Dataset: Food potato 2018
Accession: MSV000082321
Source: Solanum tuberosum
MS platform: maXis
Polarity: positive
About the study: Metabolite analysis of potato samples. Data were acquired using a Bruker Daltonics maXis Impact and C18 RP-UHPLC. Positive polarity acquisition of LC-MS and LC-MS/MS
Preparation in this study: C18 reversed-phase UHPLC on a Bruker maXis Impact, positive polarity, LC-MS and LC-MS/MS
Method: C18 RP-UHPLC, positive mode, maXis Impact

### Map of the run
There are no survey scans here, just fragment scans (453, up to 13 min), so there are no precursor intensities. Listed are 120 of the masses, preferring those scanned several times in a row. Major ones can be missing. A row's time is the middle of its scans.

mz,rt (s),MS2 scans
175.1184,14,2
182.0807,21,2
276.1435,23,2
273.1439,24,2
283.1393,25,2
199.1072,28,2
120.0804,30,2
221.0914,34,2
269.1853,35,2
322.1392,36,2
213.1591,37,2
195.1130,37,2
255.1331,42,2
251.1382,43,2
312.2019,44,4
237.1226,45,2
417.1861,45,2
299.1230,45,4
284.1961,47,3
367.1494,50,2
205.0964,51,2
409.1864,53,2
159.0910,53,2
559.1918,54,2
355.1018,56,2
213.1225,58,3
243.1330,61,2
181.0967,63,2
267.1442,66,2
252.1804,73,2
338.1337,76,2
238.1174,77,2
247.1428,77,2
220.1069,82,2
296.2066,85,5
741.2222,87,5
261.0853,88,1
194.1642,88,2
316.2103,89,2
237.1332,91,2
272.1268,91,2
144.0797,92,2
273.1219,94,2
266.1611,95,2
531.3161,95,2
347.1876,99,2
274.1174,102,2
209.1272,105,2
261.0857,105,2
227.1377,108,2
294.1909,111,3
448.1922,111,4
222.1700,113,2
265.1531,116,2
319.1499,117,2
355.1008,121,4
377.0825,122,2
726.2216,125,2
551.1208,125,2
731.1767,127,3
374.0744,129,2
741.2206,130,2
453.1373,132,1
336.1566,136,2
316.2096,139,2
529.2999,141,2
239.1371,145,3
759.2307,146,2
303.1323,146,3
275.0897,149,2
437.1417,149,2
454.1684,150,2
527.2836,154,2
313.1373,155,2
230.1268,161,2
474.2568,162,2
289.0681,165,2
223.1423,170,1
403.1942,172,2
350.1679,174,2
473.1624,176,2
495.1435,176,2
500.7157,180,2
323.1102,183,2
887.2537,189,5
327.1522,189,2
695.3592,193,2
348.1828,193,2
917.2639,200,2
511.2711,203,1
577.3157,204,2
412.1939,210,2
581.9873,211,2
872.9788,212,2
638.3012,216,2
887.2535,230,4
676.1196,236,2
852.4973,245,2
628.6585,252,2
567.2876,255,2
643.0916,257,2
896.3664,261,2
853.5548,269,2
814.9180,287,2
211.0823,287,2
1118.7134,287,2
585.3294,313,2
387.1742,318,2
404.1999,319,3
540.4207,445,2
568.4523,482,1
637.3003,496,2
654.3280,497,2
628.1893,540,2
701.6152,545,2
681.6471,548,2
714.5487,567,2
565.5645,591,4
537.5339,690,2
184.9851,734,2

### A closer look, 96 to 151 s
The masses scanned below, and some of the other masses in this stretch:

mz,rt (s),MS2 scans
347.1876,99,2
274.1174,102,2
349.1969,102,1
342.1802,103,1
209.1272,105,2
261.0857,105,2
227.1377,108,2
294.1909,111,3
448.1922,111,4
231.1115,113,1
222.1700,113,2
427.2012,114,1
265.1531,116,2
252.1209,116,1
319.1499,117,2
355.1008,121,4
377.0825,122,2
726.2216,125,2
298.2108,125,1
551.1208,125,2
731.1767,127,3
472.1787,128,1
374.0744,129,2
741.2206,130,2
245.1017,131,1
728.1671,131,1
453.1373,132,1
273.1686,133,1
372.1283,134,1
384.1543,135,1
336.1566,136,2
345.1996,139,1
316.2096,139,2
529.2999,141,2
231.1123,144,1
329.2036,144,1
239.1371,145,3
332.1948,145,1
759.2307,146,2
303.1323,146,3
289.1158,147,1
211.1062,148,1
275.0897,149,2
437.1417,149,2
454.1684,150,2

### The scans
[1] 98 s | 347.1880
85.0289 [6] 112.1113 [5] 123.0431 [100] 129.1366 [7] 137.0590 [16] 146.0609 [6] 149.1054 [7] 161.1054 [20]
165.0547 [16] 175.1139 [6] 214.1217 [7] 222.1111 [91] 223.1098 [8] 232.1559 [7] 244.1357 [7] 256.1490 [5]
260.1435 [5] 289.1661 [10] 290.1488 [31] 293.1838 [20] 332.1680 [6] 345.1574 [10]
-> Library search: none. No formula scored well. Low-mass fragments fit 129.1366 C7H17N2+, 112.1113 C7H14N+, 85.0289 C4H5O2+.

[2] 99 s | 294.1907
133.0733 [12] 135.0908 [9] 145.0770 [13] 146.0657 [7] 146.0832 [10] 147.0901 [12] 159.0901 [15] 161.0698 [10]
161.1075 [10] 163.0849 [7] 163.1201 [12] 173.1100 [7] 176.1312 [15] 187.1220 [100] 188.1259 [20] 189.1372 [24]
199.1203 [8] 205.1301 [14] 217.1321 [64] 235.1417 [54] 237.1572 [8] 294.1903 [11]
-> C14H24N5O2+; most likely C14H23N5O2 as [M+H]+. No structure assigned. A better scan would help confirm this.
Fragment ions: 294.1903 C14H24N5O2+ precursor; 237.1572 C13H21N2O2+; 235.1417 C13H19N2O2+; 217.1321 C13H17N2O+; 199.1203 C13H15N2+; 189.1372 C12H17N2+; 187.1220 C12H15N2+; 163.0849 C9H11N2O+; 161.1075 C10H13N2+; 161.0698 C9H9N2O+; 159.0901 C10H11N2+; 147.0901 C9H11N2+; 135.0908 C8H11N2+

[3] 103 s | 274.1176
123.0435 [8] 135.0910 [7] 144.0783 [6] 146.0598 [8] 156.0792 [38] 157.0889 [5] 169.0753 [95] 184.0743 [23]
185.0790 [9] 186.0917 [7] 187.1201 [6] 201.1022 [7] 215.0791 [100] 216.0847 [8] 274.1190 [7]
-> C14H16N3O3+; most likely C14H15N3O3 as [M+H]+. No structure assigned.
Fragment ions: 274.1190 C14H16N3O3+ precursor; 215.0791 C12H11N2O2+; 201.1022 C12H13N2O+; 187.1201 C12H15N2+; 186.0917 C12H12NO+; 169.0753 C11H9N2+; 156.0792 C11H10N+; 146.0598 C9H8NO+; 135.0910 C8H11N2+; 123.0435 C7H7O2+
Structure candidates for C14H15N3O3 [M+H]+, most likely first: 20% NC(=O)CC1NC(C(=O)O)Cc2c1[nH]c1ccccc21 (in silico); 80% not listed

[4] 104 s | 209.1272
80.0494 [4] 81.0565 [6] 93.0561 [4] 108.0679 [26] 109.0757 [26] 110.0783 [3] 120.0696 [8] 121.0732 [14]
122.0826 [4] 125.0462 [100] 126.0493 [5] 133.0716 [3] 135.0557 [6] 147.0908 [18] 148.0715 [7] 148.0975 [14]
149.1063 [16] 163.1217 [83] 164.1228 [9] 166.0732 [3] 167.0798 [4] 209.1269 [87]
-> Composition C11H17N2O2+; not identified further. Class: Carboxylic acids and derivatives.
Fragment ions: 209.1269 C11H17N2O2+ precursor; 167.0798 C8H11N2O2+; 163.1217 C10H15N2+; 149.1063 C9H13N2+; 147.0908 C9H11N2+; 135.0557 C7H7N2O+; 109.0757 C6H9N2+; 80.0494 C5H6N+

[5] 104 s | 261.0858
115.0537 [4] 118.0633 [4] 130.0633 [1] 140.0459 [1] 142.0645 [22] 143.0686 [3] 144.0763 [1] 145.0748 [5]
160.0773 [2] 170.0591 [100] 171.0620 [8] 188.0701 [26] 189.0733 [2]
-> [M+H]+ of C13H12N2O4; best candidate, uncertain: O=C(O)C1Cc2c([nH]c3ccccc23)C(C(=O)O)N1.
Fragment ions: 188.0701 C11H10NO2+; 170.0591 C11H8NO+; 145.0748 C9H9N2+; 142.0645 C10H8N+; 115.0537 C9H7+
Structure candidates for C13H12N2O4 [M+H]+, most likely first: 59% O=C(O)C1Cc2c([nH]c3ccccc23)C(C(=O)O)N1; 41% not listed

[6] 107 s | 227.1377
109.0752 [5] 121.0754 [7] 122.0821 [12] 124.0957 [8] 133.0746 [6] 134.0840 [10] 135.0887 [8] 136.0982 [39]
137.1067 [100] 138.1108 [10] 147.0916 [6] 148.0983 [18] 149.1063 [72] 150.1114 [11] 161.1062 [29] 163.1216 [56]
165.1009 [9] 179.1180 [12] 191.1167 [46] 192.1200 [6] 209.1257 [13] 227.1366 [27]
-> C11H19N2O3+; most likely C11H18N2O3 as [M+H]+. No structure assigned. Class: Diazines.
Fragment ions: 227.1366 C11H19N2O3+ precursor; 209.1257 C11H17N2O2+; 191.1167 C11H15N2O+; 179.1180 C10H15N2O+; 165.1009 C9H13N2O+; 163.1216 C10H15N2+; 161.1062 C10H13N2+; 149.1063 C9H13N2+; 147.0916 C9H11N2+; 137.1067 C8H13N2+; 133.0746 C8H9N2+; 121.0754 C7H9N2+; 109.0752 C6H9N2+

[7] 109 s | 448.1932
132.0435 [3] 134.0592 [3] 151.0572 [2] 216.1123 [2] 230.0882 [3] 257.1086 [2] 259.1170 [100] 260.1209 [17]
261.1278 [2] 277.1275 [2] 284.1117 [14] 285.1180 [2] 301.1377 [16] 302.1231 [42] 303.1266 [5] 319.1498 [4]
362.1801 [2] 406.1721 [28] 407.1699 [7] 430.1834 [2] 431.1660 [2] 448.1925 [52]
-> [M+H]+ of C19H25N7O6; best candidate, uncertain: NC1=NC2NCC(CNc3ccc(C(=O)NC(CCC(=O)O)C(=O)O)cc3)NC2C(=O)N1. Class: Carboxylic acids and derivatives.
Fragment ions: 448.1925 C19H26N7O6+ precursor; 406.1721 C18H24N5O6+; 302.1231 C14H16N5O3+
Structure candidates for C19H25N7O6 [M+H]+, most likely first: 58% NC1=NC2NCC(CNc3ccc(C(=O)NC(CCC(=O)O)C(=O)O)cc3)NC2C(=O)N1; 42% not listed

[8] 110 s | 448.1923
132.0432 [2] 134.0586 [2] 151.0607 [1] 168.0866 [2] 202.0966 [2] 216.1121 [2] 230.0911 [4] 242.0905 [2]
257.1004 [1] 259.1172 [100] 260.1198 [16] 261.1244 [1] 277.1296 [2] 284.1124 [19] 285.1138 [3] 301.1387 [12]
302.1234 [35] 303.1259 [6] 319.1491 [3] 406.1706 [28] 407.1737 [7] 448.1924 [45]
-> [M+H]+ of C19H25N7O6; best candidate, uncertain: NC1=NC2NCC(CNc3ccc(C(=O)NC(CCC(=O)O)C(=O)O)cc3)NC2C(=O)N1. Class: Carboxylic acids and derivatives.
Fragment ions: 448.1924 C19H26N7O6+ precursor; 406.1706 C18H24N5O6+; 302.1234 C14H16N5O3+
Structure candidates for C19H25N7O6 [M+H]+, most likely first: 59% NC1=NC2NCC(CNc3ccc(C(=O)NC(CCC(=O)O)C(=O)O)cc3)NC2C(=O)N1; 41% not listed

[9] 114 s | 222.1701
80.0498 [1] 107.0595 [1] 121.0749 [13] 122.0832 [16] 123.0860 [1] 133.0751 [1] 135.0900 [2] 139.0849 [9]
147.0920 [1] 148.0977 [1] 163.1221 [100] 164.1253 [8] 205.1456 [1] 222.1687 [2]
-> C11H20N5+; most likely C11H19N5 as [M+H]+. No structure assigned. Class: Diazines.
Fragment ions: 222.1687 C11H20N5+ precursor; 163.1221 C10H15N2+; 121.0749 C7H9N2+

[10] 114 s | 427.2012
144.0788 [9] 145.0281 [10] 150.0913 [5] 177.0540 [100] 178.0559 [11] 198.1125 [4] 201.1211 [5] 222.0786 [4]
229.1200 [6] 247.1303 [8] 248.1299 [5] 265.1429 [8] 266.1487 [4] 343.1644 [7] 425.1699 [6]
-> C20H31N2O8+; most likely C20H30N2O8 as [M+H]+. No structure assigned. Class: Cinnamic acids and derivatives.
Fragment ions: 343.1644 C19H23N2O4+; 265.1429 C15H21O4+; 247.1303 C15H19O3+; 229.1200 C15H17O2+; 201.1211 C9H17N2O3+; 198.1125 C10H16NO3+; 177.0540 C10H9O3+; 150.0913 C9H12NO+; 145.0281 C9H5O2+; 144.0788 C10H10N+
Structure candidates for C20H30N2O8 [M+H]+, most likely first: 21% COc1cc(C=CC(=O)NCCCCNCC(=O)C(O)C(O)C(O)CO)ccc1O (in silico); 79% not listed

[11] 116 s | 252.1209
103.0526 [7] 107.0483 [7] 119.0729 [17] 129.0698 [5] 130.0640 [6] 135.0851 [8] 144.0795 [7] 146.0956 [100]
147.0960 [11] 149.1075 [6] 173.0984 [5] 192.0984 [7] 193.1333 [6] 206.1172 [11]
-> C13H18NO4+; most likely C13H17NO4 as [M+H]+. No structure assigned.
Fragment ions: 206.1172 C12H16NO2+; 146.0956 C10H12N+; 144.0795 C10H10N+; 130.0640 C9H8N+; 129.0698 C10H9+; 107.0483 C7H7O+; 103.0526 C8H7+
Structure candidates for C13H17NO4 [M+H]+, most likely first: 24% 1-methyl hydrogen 3-phenyl-2(s),2'(s)-iminodipropionate, COC(=O)C(Cc1ccccc1)NC(C)C(=O)O; 76% not listed

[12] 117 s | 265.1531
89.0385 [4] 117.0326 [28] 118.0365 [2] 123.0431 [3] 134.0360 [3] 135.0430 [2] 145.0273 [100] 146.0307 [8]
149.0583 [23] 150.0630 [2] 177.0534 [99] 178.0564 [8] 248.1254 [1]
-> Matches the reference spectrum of Feruloylputrescine. Formula C14H20N2O3, ion [M+H]+, structure N(CCCCN)C(=O)C=Cc1ccc(O)c(OC)c1. A positional isomer or stereoisomer could give the same spectrum.
Fragment ions: 248.1254 C14H18NO3+; 177.0534 C10H9O3+ feruloyl acylium; 149.0583 C9H9O2+ from *C=Cc1ccc(O)c(OC)c1; 145.0273 C9H5O2+; 135.0430 C8H7O2+; 117.0326 C8H5O+; 89.0385 C7H5+

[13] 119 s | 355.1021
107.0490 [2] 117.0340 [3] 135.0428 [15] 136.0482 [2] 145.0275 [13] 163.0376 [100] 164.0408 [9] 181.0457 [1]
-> [M+H]+ of Chlorogenic Acid (C16H18O9); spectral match. O=C(C=Cc1ccc(O)c(O)c1)OC1CC(O)(C(=O)O)CC(O)C1O Alternative with the same formula: Cryptochlorogenic acid (O=C(C=Cc1ccc(O)c(O)c1)OC1C(O)CC(O)(C(=O)O)CC1O).
Fragment ions: 163.0376 C9H7O3+; 145.0275 C9H5O2+; 135.0428 C8H7O2+; 117.0340 C8H5O+

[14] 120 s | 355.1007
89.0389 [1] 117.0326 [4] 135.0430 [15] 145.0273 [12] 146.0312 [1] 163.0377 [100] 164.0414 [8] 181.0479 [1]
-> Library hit: Chlorogenic Acid; C16H18O9; [M+H]+; O=C(C=Cc1ccc(O)c(O)c1)OC1CC(O)(C(=O)O)CC(O)C1O. The isomer Cryptochlorogenic acid (O=C(C=Cc1ccc(O)c(O)c1)OC1C(O)CC(O)(C(=O)O)CC1O) fits about as well. Class: Organic oxygen compounds / Organooxygen compounds.
Fragment ions: 163.0377 C9H7O3+; 145.0273 C9H5O2+; 135.0430 C8H7O2+; 117.0326 C8H5O+; 89.0389 C7H5+

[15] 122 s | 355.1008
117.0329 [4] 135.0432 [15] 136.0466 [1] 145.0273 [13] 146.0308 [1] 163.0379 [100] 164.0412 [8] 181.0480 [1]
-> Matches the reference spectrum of Chlorogenic Acid. Formula C16H18O9, ion [M+H]+, structure O=C(C=Cc1ccc(O)c(O)c1)OC1CC(O)(C(=O)O)CC(O)C1O. Could also be Cryptochlorogenic acid (O=C(C=Cc1ccc(O)c(O)c1)OC1C(O)CC(O)(C(=O)O)CC1O). Compound class: Organic oxygen compounds / Organooxygen compounds.
Fragment ions: 163.0379 C9H7O3+; 145.0273 C9H5O2+; 135.0432 C8H7O2+; 117.0329 C8H5O+

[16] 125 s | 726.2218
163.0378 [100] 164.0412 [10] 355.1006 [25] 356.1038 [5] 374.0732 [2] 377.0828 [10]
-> Comes out with scan 13, and together they fit one molecule, C16H18O9, as [M+H]+ there and [2M+NH4]+ here. Tentatively Chlorogenic Acid, O=C(C=Cc1ccc(O)c(O)c1)OC1CC(O)(C(=O)O)CC(O)C1O or a related isomer (C16H18O9, [2M+NH4]+). Another ion of the same compound would help confirm this.
Fragment ions: 377.0828 C18H17O9+; 355.1006 C16H19O9+; 163.0378 C9H7O3+

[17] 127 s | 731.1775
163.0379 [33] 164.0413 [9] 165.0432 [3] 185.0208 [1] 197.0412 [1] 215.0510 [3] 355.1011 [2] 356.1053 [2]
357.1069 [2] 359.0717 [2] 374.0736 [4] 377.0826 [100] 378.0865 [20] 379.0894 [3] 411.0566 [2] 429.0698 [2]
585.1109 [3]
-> Composition C32H36NaO18+; not identified further.
Fragment ions: 163.0379 C9H7O3+

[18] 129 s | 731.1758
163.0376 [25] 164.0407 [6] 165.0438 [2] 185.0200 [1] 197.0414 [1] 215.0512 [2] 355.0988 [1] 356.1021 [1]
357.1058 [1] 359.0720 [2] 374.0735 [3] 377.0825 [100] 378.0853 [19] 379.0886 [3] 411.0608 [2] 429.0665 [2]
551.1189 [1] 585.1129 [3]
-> Composition C32H36NaO18+; not identified further. Class: Organooxygen compounds.
Fragment ions: 163.0376 C9H7O3+

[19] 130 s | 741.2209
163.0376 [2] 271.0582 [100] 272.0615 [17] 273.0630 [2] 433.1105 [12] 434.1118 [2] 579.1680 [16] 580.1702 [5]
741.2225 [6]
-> Composition C33H41O19+; not identified further. Class: Flavonoids.
Fragment ions: 741.2225 C33H41O19+ precursor; 579.1680 C27H31O14+; 433.1105 C21H21O10+; 271.0582 C15H11O5+
Structure candidates, most likely first: 15% Pelargonidin 3-robinobioside-5-glucoside, CC1OC(OCC2OC(Oc3cc4c(OC5OC(CO)C(O)C(O)C5O)cc(O)cc4[o+]c3-c3ccc(O)cc3)C(O)C(O)C2O)C(O)C(O)C1O as [M]+; 6% CC1OC(OC2C(Oc3cc(O)c4c(=O)cc(-c5ccc(OC6OC(CO)C(O)C(O)C6O)cc5)oc4c3)OC(CO)C(O)C2O)C(O)C(O)C1O as [M+H]+; 3% CC1OC(OCC2OC(Oc3cc4c(O)cc(OC5OC(CO)C(O)C(O)C5O)cc4[o+]c3-c3ccc(O)cc3)C(O)C(O)C2O)C(O)C(O)C1O as [M]+; 76% not listed

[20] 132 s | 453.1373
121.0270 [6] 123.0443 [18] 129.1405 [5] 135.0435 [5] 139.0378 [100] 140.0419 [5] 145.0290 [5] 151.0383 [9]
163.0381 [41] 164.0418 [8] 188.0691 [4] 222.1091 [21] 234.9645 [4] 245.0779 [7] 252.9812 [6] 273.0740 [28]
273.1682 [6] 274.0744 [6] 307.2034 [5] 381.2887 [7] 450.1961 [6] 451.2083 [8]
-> C21H25O11+; most likely C21H24O11 as [M+H]+. No structure assigned. Class: Flavonoids.
Fragment ions: 273.0740 C15H13O5+; 252.9812 C6H5O11+; 245.0779 C14H13O4+; 163.0381 C9H7O3+; 151.0383 C8H7O3+; 145.0290 C9H5O2+; 139.0378 C7H7O3+; 135.0435 C8H7O2+; 123.0443 C7H7O2+; 121.0270 C7H5O2+

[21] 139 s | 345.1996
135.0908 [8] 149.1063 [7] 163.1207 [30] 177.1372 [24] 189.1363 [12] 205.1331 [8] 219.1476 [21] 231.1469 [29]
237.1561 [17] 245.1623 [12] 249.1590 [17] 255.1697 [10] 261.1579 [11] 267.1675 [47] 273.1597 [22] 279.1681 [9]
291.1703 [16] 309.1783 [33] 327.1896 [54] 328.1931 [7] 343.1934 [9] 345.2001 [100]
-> C16H29N2O6+; most likely C16H28N2O6 as [M+H]+. No structure assigned. Class: Diazines.
Fragment ions: 327.1896 C16H27N2O5+; 309.1783 C16H25N2O4+; 291.1703 C16H23N2O3+; 279.1681 C15H23N2O3+; 273.1597 C16H21N2O2+; 267.1675 C14H23N2O3+; 261.1579 C15H21N2O2+; 255.1697 C13H23N2O3+; 249.1590 C14H21N2O2+; 245.1623 C15H21N2O+; 231.1469 C14H19N2O+; 219.1476 C13H19N2O+; 189.1363 C12H17N2+; 177.1372 C11H17N2+; 163.1207 C10H15N2+; 149.1063 C9H13N2+; 135.0908 C8H11N2+

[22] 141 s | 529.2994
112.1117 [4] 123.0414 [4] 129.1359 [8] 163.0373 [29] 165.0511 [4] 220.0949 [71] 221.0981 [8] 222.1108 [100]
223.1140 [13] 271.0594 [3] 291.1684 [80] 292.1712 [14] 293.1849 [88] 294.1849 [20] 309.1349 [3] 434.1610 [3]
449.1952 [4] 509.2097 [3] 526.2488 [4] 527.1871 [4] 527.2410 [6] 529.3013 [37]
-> C28H41N4O6+; most likely C28H40N4O6 as [M+H]+. No structure assigned. Class: Phenols.
Fragment ions: 529.3013 C28H41N4O6+ precursor; 294.1849 C20H24NO+; 293.1849 C16H25N2O3+; 291.1684 C16H23N2O3+; 222.1108 C12H16NO3+; 220.0949 C12H14NO3+; 163.0373 C9H7O3+; 112.1117 C7H14N+

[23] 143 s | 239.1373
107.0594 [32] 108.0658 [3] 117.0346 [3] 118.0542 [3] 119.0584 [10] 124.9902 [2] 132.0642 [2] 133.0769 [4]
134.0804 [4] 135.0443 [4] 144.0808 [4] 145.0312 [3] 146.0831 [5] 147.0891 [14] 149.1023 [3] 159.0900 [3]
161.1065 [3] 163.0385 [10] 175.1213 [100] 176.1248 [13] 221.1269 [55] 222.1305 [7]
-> C12H19N2O3+; most likely C12H18N2O3 as [M+H]+. No structure assigned.
Fragment ions: 221.1269 C12H17N2O2+; 175.1213 C11H15N2+; 135.0443 C8H7O2+; 134.0804 C5H12NO3+; 119.0584 C7H7N2+; 107.0594 C6H7N2+

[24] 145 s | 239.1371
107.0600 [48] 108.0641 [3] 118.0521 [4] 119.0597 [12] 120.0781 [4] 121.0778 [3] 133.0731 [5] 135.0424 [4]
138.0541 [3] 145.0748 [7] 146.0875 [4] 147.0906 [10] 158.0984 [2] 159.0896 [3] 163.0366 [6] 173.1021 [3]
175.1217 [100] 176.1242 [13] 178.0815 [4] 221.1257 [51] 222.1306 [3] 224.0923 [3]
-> C12H19N2O3+; most likely C12H18N2O3 as [M+H]+. No structure assigned.
Fragment ions: 221.1257 C12H17N2O2+; 175.1217 C11H15N2+; 147.0906 C9H11N2+; 145.0748 C9H9N2+; 119.0597 C7H7N2+; 107.0600 C6H7N2+

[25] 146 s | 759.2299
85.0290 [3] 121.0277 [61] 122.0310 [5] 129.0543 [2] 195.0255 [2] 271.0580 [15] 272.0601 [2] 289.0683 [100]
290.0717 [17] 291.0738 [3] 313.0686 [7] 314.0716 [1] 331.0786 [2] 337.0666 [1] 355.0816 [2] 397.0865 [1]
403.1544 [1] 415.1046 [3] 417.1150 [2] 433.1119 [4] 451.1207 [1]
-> C33H43O20+; most likely C33H42O20 as [M+H]+. No structure assigned.
Fragment ions: 313.0686 C17H13O6+; 289.0683 C15H13O6+; 271.0580 C15H11O5+; 121.0277 C7H5O2+

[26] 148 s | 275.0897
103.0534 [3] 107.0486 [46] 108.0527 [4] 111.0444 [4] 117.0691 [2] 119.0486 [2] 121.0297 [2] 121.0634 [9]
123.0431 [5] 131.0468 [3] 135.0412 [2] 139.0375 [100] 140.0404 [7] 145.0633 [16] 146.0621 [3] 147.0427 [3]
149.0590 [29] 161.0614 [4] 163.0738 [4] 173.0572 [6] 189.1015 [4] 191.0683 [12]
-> [M+H]+, C15H14O5, Oc1ccc(C2Oc3cc(O)cc(O)c3CC2O)cc1, Afzelechin [level 2].
Fragment ions: 191.0683 C11H11O3+; 173.0572 C11H9O2+; 163.0738 C10H11O2+; 149.0590 C9H9O2+; 147.0427 C9H7O2+; 145.0633 C10H9O+; 139.0375 C7H7O3+; 123.0431 C7H7O2+; 121.0634 C8H9O+; 117.0691 C9H9+; 111.0444 C6H7O2+; 107.0486 C7H7O+ hydroxybenzyl; 103.0534 C8H7+

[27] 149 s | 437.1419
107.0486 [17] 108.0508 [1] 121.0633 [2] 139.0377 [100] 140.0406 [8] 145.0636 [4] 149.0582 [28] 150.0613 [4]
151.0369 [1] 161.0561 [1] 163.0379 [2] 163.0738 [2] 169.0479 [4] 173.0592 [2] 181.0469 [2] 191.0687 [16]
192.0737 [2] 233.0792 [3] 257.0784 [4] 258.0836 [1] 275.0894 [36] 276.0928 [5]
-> Level 2: C21H24O10 | [M+H]+ | OCC1OC(Oc2cc(O)c3c(c2)OC(c2ccc(O)cc2)C(O)C3)C(O)C(O)C1O No standard was run, so an isomer is possible. (Phenylpropanoids and polyketides / Flavonoids).
Fragment ions: 275.0894 C15H15O5+; 257.0784 C15H13O4+; 233.0792 C13H13O4+; 191.0687 C11H11O3+; 181.0469 C9H9O4+; 173.0592 C11H9O2+; 169.0479 C8H9O4+; 163.0738 C10H11O2+; 163.0379 C9H7O3+; 151.0369 C8H7O3+; 149.0582 C9H9O2+; 145.0636 C10H9O+; 139.0377 C7H7O3+; 121.0633 C8H9O+; 107.0486 C7H7O+

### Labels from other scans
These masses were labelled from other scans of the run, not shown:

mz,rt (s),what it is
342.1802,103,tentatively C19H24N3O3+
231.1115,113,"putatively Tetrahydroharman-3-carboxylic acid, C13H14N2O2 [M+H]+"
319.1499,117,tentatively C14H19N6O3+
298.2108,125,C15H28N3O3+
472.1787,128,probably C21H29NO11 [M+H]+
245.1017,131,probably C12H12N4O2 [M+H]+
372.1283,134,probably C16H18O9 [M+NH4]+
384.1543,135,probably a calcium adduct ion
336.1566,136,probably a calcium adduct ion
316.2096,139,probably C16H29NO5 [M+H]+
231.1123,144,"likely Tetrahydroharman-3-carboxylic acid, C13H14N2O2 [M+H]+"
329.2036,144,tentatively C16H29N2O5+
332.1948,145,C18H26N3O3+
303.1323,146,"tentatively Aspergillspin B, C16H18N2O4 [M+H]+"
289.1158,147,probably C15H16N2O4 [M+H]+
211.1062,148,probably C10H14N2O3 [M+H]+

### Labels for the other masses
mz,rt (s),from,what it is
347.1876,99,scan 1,unlabelled
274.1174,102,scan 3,probably C14H15N3O3 [M+H]+
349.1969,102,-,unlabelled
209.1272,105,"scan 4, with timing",probably [M+H-H2O]+ of the molecule that gives 227.1377 (C11H18N2O3)
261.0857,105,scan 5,"tentatively O=C(O)C1Cc2c([nH]c3ccccc23)C(C(=O)O)N1, C13H12N2O4 [M+H]+"
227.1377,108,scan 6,probably C11H18N2O3 [M+H]+
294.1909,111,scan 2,probably C14H23N5O2 [M+H]+
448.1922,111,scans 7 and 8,"tentatively NC1=NC2NCC(CNc3ccc(C(=O)NC(CCC(=O)O)C(=O)O)cc3)NC2C(=O)N1, C19H25N7O6 [M+H]+"
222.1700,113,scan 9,probably C11H19N5 [M+H]+
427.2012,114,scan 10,probably C20H30N2O8 [M+H]+
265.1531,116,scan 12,"putatively Feruloylputrescine, C14H20N2O3 [M+H]+"
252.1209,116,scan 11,probably C13H17NO4 [M+H]+
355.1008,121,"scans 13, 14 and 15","putatively Chlorogenic Acid or an isomer, C16H18O9 [M+H]+"
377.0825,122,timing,probably [M+Na]+ of the molecule that gives 355.1008 (putatively Chlorogenic Acid or an isomer)
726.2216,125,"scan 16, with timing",probably [2M+NH4]+ of the molecule that gives 355.1008 (putatively Chlorogenic Acid or an isomer)
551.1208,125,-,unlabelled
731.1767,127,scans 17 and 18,C32H36NaO18+
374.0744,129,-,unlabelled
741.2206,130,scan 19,C33H41O19+
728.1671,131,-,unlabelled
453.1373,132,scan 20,probably C21H24O11 [M+H]+
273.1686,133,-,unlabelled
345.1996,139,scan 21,probably C16H28N2O6 [M+H]+
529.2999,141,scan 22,probably C28H40N4O6 [M+H]+
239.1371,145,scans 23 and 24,probably C12H18N2O3 [M+H]+
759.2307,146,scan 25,probably C33H42O20 [M+H]+
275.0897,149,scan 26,"putatively Afzelechin, C15H14O5 [M+H]+"
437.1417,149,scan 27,"putatively OCC1OC(Oc2cc(O)c3c(c2)OC(c2ccc(O)cc2)C(O)C3)C(O)C(O)C1O or an isomer, C21H24O10 [M+H]+"
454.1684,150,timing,probably [M+NH4]+ of the molecule that gives 437.1417 (C21H24O10)

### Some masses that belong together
- At 108 s, 2 masses probably come from one molecule, C11H18N2O3: 227.1377 [M+H]+ and 209.1272 [M+H-H2O]+.
- At 121 s, 3 masses probably come from one molecule, putatively Chlorogenic Acid or an isomer (C16H18O9): 355.1008 [M+H]+, 377.0825 [M+Na]+ and 726.2216 [2M+NH4]+.
- At 149 s, 2 masses probably come from one molecule, putatively OCC1OC(Oc2cc(O)c3c(c2)OC(c2ccc(O)cc2)C(O)C3)C(O)C(O)C1O or an isomer (C21H24O10): 437.1417 [M+H]+ and 454.1684 [M+NH4]+.